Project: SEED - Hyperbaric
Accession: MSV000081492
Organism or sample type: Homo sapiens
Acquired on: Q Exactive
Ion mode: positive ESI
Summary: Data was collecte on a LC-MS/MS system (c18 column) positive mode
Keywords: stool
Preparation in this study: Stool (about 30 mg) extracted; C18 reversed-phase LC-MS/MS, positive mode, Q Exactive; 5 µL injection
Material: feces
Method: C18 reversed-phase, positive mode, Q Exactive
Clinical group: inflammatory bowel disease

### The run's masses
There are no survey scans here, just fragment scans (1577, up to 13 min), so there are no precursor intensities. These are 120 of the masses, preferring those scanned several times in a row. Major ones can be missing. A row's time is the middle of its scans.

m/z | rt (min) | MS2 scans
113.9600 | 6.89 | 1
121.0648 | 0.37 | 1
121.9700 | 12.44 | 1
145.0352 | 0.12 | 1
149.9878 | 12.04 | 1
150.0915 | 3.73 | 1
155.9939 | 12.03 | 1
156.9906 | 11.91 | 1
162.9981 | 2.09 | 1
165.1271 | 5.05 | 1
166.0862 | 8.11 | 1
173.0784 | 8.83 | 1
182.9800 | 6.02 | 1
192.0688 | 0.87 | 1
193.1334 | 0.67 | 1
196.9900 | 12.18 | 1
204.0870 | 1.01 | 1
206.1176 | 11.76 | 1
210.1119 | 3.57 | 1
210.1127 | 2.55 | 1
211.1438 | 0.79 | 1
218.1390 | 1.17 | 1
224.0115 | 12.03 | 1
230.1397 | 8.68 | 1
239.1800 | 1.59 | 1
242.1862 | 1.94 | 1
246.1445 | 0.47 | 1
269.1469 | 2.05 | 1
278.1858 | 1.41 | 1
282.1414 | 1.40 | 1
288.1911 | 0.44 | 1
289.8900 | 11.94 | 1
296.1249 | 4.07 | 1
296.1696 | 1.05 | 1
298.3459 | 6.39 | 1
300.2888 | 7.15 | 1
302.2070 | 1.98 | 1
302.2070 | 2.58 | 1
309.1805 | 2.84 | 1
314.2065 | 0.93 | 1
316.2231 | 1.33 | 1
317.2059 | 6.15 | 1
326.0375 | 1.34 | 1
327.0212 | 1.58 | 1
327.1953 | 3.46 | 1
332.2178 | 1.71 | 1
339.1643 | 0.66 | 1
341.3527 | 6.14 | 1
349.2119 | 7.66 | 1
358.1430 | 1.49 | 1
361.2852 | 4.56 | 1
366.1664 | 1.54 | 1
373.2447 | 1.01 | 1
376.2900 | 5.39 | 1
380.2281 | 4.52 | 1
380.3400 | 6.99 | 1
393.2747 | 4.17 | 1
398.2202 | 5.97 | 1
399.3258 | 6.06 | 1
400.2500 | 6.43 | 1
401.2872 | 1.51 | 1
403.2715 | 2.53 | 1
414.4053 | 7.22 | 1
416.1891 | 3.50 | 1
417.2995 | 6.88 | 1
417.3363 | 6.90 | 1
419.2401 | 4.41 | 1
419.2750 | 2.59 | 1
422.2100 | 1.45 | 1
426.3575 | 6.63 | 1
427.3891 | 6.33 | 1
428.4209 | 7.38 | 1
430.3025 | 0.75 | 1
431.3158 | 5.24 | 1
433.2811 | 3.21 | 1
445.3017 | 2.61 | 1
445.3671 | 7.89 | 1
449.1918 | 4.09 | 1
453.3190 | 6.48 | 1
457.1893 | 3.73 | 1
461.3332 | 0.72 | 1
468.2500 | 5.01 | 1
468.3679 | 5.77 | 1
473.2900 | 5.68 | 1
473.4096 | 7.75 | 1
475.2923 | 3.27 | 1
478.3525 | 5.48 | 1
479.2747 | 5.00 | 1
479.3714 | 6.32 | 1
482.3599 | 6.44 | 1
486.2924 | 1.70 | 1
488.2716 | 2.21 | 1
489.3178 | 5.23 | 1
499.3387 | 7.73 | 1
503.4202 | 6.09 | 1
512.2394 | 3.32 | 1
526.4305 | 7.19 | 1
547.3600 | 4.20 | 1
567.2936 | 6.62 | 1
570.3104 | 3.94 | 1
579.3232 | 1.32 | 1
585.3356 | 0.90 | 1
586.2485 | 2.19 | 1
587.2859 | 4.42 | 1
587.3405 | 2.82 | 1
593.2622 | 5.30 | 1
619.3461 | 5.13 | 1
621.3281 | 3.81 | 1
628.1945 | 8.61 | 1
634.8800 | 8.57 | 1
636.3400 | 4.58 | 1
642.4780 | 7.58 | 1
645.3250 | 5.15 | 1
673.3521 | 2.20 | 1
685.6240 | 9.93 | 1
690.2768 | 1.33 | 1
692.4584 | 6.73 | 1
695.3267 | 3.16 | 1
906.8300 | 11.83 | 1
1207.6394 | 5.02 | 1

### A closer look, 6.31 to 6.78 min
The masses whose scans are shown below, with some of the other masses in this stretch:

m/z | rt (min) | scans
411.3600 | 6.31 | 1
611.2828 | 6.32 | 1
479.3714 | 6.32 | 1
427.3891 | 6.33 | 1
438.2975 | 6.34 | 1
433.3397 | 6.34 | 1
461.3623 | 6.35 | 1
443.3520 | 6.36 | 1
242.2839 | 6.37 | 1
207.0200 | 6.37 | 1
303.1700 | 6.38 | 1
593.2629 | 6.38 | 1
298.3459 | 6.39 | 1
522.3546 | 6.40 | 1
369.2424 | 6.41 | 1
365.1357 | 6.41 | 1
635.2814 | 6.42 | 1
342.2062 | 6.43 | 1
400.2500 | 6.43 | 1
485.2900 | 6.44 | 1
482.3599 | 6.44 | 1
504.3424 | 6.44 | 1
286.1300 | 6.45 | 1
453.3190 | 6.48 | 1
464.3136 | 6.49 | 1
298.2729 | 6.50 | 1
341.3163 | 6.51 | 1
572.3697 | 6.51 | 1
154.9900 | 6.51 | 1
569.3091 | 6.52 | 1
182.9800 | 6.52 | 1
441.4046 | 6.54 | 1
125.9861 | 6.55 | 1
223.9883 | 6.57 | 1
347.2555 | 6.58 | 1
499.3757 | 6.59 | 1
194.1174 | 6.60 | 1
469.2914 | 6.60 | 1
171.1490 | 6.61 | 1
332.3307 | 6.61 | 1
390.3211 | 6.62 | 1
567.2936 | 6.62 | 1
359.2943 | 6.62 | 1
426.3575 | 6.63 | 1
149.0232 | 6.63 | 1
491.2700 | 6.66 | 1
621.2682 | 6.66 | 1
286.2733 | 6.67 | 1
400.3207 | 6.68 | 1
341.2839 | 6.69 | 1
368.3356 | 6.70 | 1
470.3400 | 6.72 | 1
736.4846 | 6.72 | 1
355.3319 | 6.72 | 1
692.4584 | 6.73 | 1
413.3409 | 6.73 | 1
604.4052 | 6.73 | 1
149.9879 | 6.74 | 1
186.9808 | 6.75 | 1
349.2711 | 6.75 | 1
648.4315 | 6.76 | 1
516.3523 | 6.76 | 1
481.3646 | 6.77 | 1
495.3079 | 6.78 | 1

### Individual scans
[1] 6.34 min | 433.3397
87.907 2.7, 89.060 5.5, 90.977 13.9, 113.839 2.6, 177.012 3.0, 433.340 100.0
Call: Tentative composition C24H46N2NaO3+. Another ion of the same compound would help confirm this.

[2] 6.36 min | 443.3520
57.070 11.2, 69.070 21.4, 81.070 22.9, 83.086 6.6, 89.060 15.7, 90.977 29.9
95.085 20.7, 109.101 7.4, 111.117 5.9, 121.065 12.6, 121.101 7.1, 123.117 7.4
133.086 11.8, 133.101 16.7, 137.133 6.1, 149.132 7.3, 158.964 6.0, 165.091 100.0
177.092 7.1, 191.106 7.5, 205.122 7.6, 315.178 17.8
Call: Ion C29H47O3+, likely [M+H]+ of C29H46O3; structure open.
Peak assignments:
- 57.070 C4H9+
- 69.070 C5H9+
- 81.070 C6H9+
- 83.086 C6H11+
- 95.085 C7H11+
- 109.101 C8H13+
- 111.117 C8H15+
- 121.065 C8H9O+
- 121.101 C9H13+
- 123.117 C9H15+
- 133.101 C10H13+
- 137.133 C10H17+
- 149.132 C11H17+
- 165.091 C10H13O2+
- 177.092 C11H13O2+
- 191.106 C12H15O2+
- 205.122 C13H17O2+
Ranked candidates for C29H46O3 [M+H]+:
- CC(C)=CCCC(C)=CCCC(C)=CCCC(C)(O)CCc1c(C)c(O)c(C)c(C)c1O (17%)
- CC(C)=CCCC(C)=CCCC(C)=CCCC(C)(O)CCc1c(C)c(C)c(O)c(O)c1C (5%)
- something else (78%)

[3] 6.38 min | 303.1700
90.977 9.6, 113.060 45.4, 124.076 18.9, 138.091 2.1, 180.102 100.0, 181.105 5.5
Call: Tentative composition C17H23N2O3+. This spectrum alone may not be enough to confirm it.
Peak assignments:
- 113.060 C6H9O2+
- 124.076 C7H10NO+
- 180.102 C10H14NO2+
Ranked candidates for C17H22N2O3 [M+H]+:
- CCC1=C(C)C(=O)NC1=Cc1[nH]c(C)c(CCC(=O)O)c1C (11%)
- something else (89%)

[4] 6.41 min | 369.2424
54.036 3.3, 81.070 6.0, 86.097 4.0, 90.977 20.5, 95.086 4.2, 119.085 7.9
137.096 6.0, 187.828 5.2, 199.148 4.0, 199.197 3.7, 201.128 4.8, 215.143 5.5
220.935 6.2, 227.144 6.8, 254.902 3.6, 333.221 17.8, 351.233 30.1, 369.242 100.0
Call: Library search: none. No confident formula. Losses from the precursor: H2O to 351.233, 2 H2O to 333.221. By mass alone: 137.096 C9H13O+, 119.085 C9H11+, 95.086 C7H11+, 86.097 C5H12N+, 81.070 C6H9+.

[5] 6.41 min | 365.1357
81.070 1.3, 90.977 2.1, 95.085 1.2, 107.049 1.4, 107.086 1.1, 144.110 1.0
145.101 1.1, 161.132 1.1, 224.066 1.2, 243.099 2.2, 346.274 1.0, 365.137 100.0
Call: Tentative composition C20H22NaO5+.
Peak assignments:
- 81.070 C6H9+
- 95.085 C7H11+
- 107.049 C7H7O+
- 107.086 C8H11+
- 145.101 C11H13+
- 161.132 C12H17+
- 243.099 C13H16NaO3+
- 365.137 C20H22NaO5+ (precursor)

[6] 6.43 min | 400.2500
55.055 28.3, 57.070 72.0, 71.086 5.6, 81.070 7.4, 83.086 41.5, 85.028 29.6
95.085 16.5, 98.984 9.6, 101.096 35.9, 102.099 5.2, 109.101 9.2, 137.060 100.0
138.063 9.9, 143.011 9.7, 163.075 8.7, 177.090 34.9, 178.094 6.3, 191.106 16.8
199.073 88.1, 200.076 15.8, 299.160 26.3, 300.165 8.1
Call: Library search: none. No confident formula. By mass alone: 109.101 C8H13+, 101.096 C6H13O+, 95.085 C7H11+, 85.028 C4H5O2+, 83.086 C6H11+, 81.070 C6H9+, 71.086 C5H11+, 57.070 C4H9+, 55.055 C4H7+.

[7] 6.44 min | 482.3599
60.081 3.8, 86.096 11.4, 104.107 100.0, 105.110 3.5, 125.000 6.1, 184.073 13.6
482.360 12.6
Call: C24H52NO6P, seen as [M+H]+: LPC O-16:0.
Peak assignments:
- 60.081 C3H10N+
- 86.096 C5H12N+
- 104.107 C5H14NO+
- 125.000 C2H6O4P+
- 184.073 C5H15NO4P+
- 482.360 C24H53NO6P+ (precursor)

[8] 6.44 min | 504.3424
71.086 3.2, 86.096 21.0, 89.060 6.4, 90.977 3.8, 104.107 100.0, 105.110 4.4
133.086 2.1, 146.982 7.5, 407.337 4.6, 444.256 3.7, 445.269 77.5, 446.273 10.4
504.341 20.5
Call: Comes out with scan 7, and together they fit one molecule, C24H52NO6P, as [M+H]+ there and [M+Na]+ here. Tentatively the lipid LPC O-16:0 (C24H52NO6P, [M+Na]+).
Peak assignments:
- 86.096 C5H12N+
- 104.107 C5H14NO+
- 146.982 C2H5NaO4P+
- 445.269 C21H43NaO6P+ (loss of C3H9N)
- 504.341 C24H52NNaO6P+ (precursor)

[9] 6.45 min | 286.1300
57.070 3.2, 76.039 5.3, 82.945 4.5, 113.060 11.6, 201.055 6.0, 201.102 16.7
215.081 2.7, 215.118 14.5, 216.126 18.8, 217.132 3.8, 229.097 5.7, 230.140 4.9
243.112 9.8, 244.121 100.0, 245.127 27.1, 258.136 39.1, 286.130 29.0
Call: Tentative composition C14H16N5O2+.

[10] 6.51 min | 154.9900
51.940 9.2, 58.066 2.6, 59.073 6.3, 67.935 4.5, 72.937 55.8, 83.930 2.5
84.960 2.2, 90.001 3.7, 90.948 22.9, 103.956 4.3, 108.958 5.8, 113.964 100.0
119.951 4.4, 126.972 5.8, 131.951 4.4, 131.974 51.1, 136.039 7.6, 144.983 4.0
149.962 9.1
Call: Reads as inorganic or metal-containing ion.

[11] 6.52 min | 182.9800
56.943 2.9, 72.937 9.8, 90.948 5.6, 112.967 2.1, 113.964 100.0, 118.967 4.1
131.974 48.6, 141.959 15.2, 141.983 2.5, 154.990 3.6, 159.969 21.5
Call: Reads as inorganic or metal-containing ion.

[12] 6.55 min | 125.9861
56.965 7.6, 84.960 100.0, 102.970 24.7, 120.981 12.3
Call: Likely calcium adduct ion: CaC3H4NO2+.

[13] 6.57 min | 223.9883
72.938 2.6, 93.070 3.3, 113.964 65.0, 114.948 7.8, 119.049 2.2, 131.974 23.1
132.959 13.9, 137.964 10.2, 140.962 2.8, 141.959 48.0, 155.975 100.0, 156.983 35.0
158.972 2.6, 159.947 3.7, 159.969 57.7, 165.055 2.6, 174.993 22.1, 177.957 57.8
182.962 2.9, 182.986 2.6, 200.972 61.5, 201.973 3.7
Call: Reads as inorganic or metal-containing ion.

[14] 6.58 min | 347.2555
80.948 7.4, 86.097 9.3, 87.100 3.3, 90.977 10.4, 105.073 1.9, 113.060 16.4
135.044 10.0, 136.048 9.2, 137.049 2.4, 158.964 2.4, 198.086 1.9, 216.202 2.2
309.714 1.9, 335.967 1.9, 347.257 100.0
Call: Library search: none. No confident formula. By mass alone: 113.060 C6H9O2+, 86.097 C5H12N+. Often a marker: 86.097 (leucine or isoleucine immonium); isomers are possible.

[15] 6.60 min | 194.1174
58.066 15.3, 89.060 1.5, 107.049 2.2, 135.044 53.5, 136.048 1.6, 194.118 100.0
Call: [M]+ of C11H16NO2; best candidate, uncertain: (4-carboxyphenyl)methyl-trimethylazanium, C[N+](C)(C)Cc1ccc(C(=O)O)cc1.
Peak assignments:
- 58.066 C3H8N+
- 107.049 C7H7O+ (loss of C4H9NO)
- 135.044 C8H7O2+ (loss of C3H9N)
- 194.118 C11H16NO2+ (precursor)
Ranked candidates for C11H16NO2 [M]+:
- (4-carboxyphenyl)methyl-trimethylazanium, C[N+](C)(C)Cc1ccc(C(=O)O)cc1 (58%)
- (3-carboxyphenyl)methyl-trimethylazanium, C[N+](C)(C)Cc1cccc(C(=O)O)c1 (6%)
- something else (36%)

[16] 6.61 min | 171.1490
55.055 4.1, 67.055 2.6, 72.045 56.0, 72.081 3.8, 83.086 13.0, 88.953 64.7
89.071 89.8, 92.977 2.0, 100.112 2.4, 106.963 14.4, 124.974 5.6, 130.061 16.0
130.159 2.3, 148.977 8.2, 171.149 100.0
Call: Likely 3-Cyclohexyl-1,1-dimethylurea, CN(C)C(=O)NC1CCCCC1 (C9H18N2O, [M+H]+).
Peak assignments:
- 55.055 C4H7+
- 72.045 C3H6NO+ (loss of C6H13N)
- 72.081 C4H10N+ (loss of C5H9NO)
- 83.086 C6H11+ (*C1CCCCC1)
- 89.071 C3H9N2O+ (loss of C6H10)
- 171.149 C9H19N2O+ (precursor)
Ranked candidates for C9H18N2O [M+H]+:
- 3-Cyclohexyl-1,1-dimethylurea, CN(C)C(=O)NC1CCCCC1 (73%)
- something else (27%)

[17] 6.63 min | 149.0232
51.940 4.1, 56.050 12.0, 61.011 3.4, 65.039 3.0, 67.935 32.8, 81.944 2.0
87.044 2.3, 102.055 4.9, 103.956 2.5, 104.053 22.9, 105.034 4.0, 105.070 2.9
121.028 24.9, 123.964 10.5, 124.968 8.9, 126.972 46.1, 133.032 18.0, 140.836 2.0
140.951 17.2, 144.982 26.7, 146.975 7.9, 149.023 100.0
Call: Tentative composition C8H5O3+. Some main peaks are unassigned, so the spectrum may be mixed.

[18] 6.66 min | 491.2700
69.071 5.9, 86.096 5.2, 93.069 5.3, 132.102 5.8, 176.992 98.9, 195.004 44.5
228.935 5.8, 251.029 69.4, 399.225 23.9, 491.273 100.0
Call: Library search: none. No confident formula. By mass alone: 132.102 C6H14NO2+, 86.096 C5H12N+.

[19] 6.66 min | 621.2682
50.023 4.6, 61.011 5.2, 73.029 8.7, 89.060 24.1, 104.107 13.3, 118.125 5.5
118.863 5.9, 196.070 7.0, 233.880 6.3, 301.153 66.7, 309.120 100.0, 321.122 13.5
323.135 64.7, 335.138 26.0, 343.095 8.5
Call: Tentative composition C34H38N4NaO6+. This scan alone may not settle the call.
Peak assignments:
- 73.029 C3H5O2+
- 104.107 C5H14NO+
- 196.070 C6H11N3NaO3+
- 301.153 C15H22N2NaO3+
- 323.135 C14H19N4O5+
- 335.138 C20H19N2O3+

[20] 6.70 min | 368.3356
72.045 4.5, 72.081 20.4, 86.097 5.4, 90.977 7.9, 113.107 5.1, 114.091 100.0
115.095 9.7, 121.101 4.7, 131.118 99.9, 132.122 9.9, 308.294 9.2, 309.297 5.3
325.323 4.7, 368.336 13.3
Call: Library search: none. No confident formula. By mass alone: 131.118 C6H15N2O+, 114.091 C6H12NO+, 113.107 C6H13N2+, 86.097 C5H12N+, 72.081 C4H10N+.

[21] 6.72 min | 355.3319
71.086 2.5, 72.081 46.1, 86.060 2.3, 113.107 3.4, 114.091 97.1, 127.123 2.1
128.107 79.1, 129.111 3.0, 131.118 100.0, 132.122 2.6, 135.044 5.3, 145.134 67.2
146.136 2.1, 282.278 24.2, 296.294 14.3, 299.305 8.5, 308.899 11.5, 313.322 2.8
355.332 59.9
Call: Tentative composition C21H43N2O2+.
Peak assignments:
- 72.081 C4H10N+
- 114.091 C6H12NO+
- 128.107 C7H14NO+
- 131.118 C6H15N2O+
- 145.134 C7H17N2O+
- 282.278 C18H36NO+ (loss of C3H7NO)
- 296.294 C19H38NO+ (loss of C2H5NO)
- 299.305 C18H39N2O+ (loss of C3H4O)
- 355.332 C21H43N2O2+ (precursor)

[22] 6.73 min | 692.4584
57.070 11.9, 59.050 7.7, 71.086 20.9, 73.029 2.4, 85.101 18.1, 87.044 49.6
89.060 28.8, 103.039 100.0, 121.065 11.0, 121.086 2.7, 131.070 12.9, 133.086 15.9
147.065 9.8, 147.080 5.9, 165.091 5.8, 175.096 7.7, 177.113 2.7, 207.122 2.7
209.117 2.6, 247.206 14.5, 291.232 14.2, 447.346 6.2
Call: Tentatively CCCCCCCCCc1ccc(OCCOCCOCCOCCOCCOCCOCCOCCOCCOCC(=O)O)cc1 or a related isomer (C35H62O12, [M+NH4]+).
Peak assignments:
- 57.070 C4H9+
- 59.050 C3H7O+
- 71.086 C5H11+
- 85.101 C6H13+
- 87.044 C4H7O2+
- 89.060 C4H9O2+
- 103.039 C4H7O3+
- 121.065 C8H9O+
- 131.070 C6H11O3+
- 133.086 C6H13O3+
- 147.065 C6H11O4+
- 147.080 C10H11O+
- 165.091 C10H13O2+
- 175.096 C8H15O4+
- 247.206 C17H27O+
- 291.232 C19H31O2+
Ranked candidates for C35H62O12 [M+NH4]+:
- CCCCCCCCCc1ccc(OCCOCCOCCOCCOCCOCCOCCOCCOCCOCC(=O)O)cc1 (42%)
- CCC(C)CCC(CC)c1ccc(OCCOCCOCCOCCOCCOCCOCCOCCOCCOCC(=O)O)cc1 (6%)
- something else (52%)

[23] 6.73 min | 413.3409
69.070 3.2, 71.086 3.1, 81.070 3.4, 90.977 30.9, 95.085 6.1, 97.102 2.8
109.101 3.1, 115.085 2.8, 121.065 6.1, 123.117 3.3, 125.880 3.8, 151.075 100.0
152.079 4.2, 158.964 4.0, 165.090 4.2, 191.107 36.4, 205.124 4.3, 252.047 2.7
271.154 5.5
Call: Tentatively CC(C)=CCCC(C)CCCC(C)=CCCC1(C)CCc2cc(O)c(C)c(C)c2O1 or a related isomer (C28H44O2, [M+H]+). Likely class: Prenol lipids.
Peak assignments:
- 95.085 C7H11+
- 121.065 C8H9O+
- 151.075 C9H11O2+
- 165.090 C10H13O2+
- 191.107 C12H15O2+
Ranked candidates for C28H44O2 [M+H]+:
- CC(C)=CCCC(C)CCCC(C)=CCCC1(C)CCc2cc(O)c(C)c(C)c2O1 (31%)
- CC(=CCCC1(C)CCc2c(C)c(O)cc(C)c2O1)CCC=C(C)CCCC(C)C (18%)
- C=CC(C(C)CCC=C(C)CCCC(C)C)C1(C)CCc2c(C)c(O)cc(C)c2O1 (4%)
- something else (47%)

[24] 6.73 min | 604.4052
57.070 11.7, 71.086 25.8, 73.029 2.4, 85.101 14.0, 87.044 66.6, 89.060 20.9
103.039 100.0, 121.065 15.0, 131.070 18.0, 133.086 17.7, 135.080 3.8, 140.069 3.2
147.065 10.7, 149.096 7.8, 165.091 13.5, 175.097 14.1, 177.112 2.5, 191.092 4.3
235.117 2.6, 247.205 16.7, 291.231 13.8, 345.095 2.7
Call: Tentatively CCCCCCCCCc1ccc(OCCOCCOCCOCCOCCOCCOCCOCC(=O)O)cc1 or a related isomer (C31H54O10, [M+NH4]+).
Peak assignments:
- 57.070 C4H9+
- 71.086 C5H11+
- 85.101 C6H13+
- 87.044 C4H7O2+
- 89.060 C4H9O2+
- 103.039 C4H7O3+
- 121.065 C8H9O+
- 131.070 C6H11O3+
- 133.086 C6H13O3+
- 147.065 C6H11O4+
- 149.096 C10H13O+
- 165.091 C10H13O2+
- 175.097 C8H15O4+
- 191.092 C8H15O5+
- 247.205 C17H27O+
- 291.231 C19H31O2+
Ranked candidates for C31H54O10 [M+NH4]+:
- CCCCCCCCCc1ccc(OCCOCCOCCOCCOCCOCCOCCOCC(=O)O)cc1 (39%)
- CCC(C)CCC(CC)c1ccc(OCCOCCOCCOCCOCCOCCOCCOCC(=O)O)cc1 (5%)
- CCCCCCC(C)(C)c1ccc(OCCOCCOCCOCCOCCOCCOCCOCC(=O)O)cc1 (in silico) (3%)
- something else (53%)

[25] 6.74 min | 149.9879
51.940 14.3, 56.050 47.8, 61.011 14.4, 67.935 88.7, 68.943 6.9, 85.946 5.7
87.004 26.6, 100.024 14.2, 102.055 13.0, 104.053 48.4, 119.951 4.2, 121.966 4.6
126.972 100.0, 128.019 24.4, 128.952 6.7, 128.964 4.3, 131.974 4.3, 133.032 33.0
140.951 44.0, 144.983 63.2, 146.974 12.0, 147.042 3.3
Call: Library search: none. No confident formula.

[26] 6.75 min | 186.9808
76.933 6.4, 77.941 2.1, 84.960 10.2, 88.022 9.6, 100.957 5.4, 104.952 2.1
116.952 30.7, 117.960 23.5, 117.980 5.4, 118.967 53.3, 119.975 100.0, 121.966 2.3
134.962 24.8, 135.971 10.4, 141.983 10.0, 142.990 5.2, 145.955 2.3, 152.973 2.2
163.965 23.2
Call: Reads as inorganic or metal-containing ion.

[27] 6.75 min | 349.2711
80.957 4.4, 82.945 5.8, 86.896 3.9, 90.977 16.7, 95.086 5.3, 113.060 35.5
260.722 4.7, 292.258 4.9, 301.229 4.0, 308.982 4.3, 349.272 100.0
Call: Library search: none. No confident formula. By mass alone: 113.060 C6H9O2+, 95.086 C7H11+.

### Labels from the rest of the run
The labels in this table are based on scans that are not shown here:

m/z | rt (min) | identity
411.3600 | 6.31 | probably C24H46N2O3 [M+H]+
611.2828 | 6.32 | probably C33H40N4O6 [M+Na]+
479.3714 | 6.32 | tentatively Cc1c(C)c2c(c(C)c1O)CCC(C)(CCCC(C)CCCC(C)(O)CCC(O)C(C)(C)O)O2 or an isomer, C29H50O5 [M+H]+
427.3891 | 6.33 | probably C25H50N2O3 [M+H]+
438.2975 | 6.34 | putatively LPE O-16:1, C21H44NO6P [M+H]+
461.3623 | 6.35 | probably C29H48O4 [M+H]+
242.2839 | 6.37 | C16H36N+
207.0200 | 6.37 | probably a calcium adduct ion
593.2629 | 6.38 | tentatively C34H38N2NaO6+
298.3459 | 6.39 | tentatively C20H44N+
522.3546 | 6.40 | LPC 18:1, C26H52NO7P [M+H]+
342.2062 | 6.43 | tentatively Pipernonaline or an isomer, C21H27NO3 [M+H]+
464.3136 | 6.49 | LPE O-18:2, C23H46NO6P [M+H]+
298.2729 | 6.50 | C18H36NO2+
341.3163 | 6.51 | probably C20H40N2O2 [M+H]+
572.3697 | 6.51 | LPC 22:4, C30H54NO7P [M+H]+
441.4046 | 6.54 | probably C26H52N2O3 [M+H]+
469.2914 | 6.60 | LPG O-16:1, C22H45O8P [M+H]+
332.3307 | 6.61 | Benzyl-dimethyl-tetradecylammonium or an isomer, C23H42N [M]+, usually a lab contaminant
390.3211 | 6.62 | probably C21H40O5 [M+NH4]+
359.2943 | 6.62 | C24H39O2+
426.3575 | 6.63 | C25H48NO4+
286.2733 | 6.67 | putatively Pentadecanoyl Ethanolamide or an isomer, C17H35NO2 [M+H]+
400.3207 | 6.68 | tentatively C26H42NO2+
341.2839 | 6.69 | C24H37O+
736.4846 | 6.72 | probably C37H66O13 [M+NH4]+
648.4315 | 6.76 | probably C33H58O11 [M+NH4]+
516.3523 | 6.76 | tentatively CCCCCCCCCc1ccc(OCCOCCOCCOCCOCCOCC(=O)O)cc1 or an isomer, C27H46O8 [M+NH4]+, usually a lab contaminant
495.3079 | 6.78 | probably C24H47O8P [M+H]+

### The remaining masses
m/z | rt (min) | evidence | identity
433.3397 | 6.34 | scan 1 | tentatively C24H46N2NaO3+
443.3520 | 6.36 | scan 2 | probably C29H46O3 [M+H]+
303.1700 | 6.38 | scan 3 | tentatively C17H23N2O3+
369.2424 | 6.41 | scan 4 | no label
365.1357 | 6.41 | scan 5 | tentatively C20H22NaO5+
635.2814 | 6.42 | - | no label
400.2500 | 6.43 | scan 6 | no label
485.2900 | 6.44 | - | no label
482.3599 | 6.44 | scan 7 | putatively LPC O-16:0, C24H52NO6P [M+H]+
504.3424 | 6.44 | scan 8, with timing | probably [M+Na]+ of the molecule that gives 482.3599 (putatively LPC O-16:0)
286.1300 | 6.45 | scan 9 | tentatively C14H16N5O2+
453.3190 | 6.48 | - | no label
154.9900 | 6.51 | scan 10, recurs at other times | probably an inorganic or metal-containing ion (perhaps background, or a peak's tail)
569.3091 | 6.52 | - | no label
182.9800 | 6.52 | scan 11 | probably an inorganic or metal-containing ion
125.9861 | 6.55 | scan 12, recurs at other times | probably a calcium adduct ion (perhaps background, or a peak's tail)
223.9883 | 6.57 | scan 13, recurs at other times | probably an inorganic or metal-containing ion (perhaps background, or a peak's tail)
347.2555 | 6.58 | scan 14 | no label
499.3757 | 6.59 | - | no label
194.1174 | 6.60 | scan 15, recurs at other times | tentatively (4-carboxyphenyl)methyl-trimethylazanium, C11H16NO2 [M]+, usually a lab contaminant (perhaps background, or a peak's tail)
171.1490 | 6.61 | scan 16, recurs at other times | likely 3-Cyclohexyl-1,1-dimethylurea, C9H18N2O [M+H]+ (perhaps background, or a peak's tail)
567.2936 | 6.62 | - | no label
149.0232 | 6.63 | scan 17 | tentatively C8H5O3+ (the spectrum may be mixed)
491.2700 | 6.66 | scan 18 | no label
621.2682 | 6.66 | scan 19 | tentatively C34H38N4NaO6+
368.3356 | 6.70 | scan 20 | no label
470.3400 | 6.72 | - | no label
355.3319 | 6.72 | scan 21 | tentatively C21H43N2O2+
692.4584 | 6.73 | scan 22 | tentatively CCCCCCCCCc1ccc(OCCOCCOCCOCCOCCOCCOCCOCCOCCOCC(=O)O)cc1 or an isomer, C35H62O12 [M+NH4]+, usually a lab contaminant
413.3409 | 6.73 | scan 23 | tentatively CC(C)=CCCC(C)CCCC(C)=CCCC1(C)CCc2cc(O)c(C)c(C)c2O1 or an isomer, C28H44O2 [M+H]+
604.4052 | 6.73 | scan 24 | tentatively CCCCCCCCCc1ccc(OCCOCCOCCOCCOCCOCCOCCOCC(=O)O)cc1 or an isomer, C31H54O10 [M+NH4]+, usually a lab contaminant
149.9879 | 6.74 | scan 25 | no label
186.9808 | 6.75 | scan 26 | probably an inorganic or metal-containing ion
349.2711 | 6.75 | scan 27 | no label
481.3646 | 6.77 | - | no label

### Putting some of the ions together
- At 6.44 min, 2 masses probably come from one molecule, putatively LPC O-16:0 (C24H52NO6P): 482.3599 [M+H]+ and 504.3424 [M+Na]+.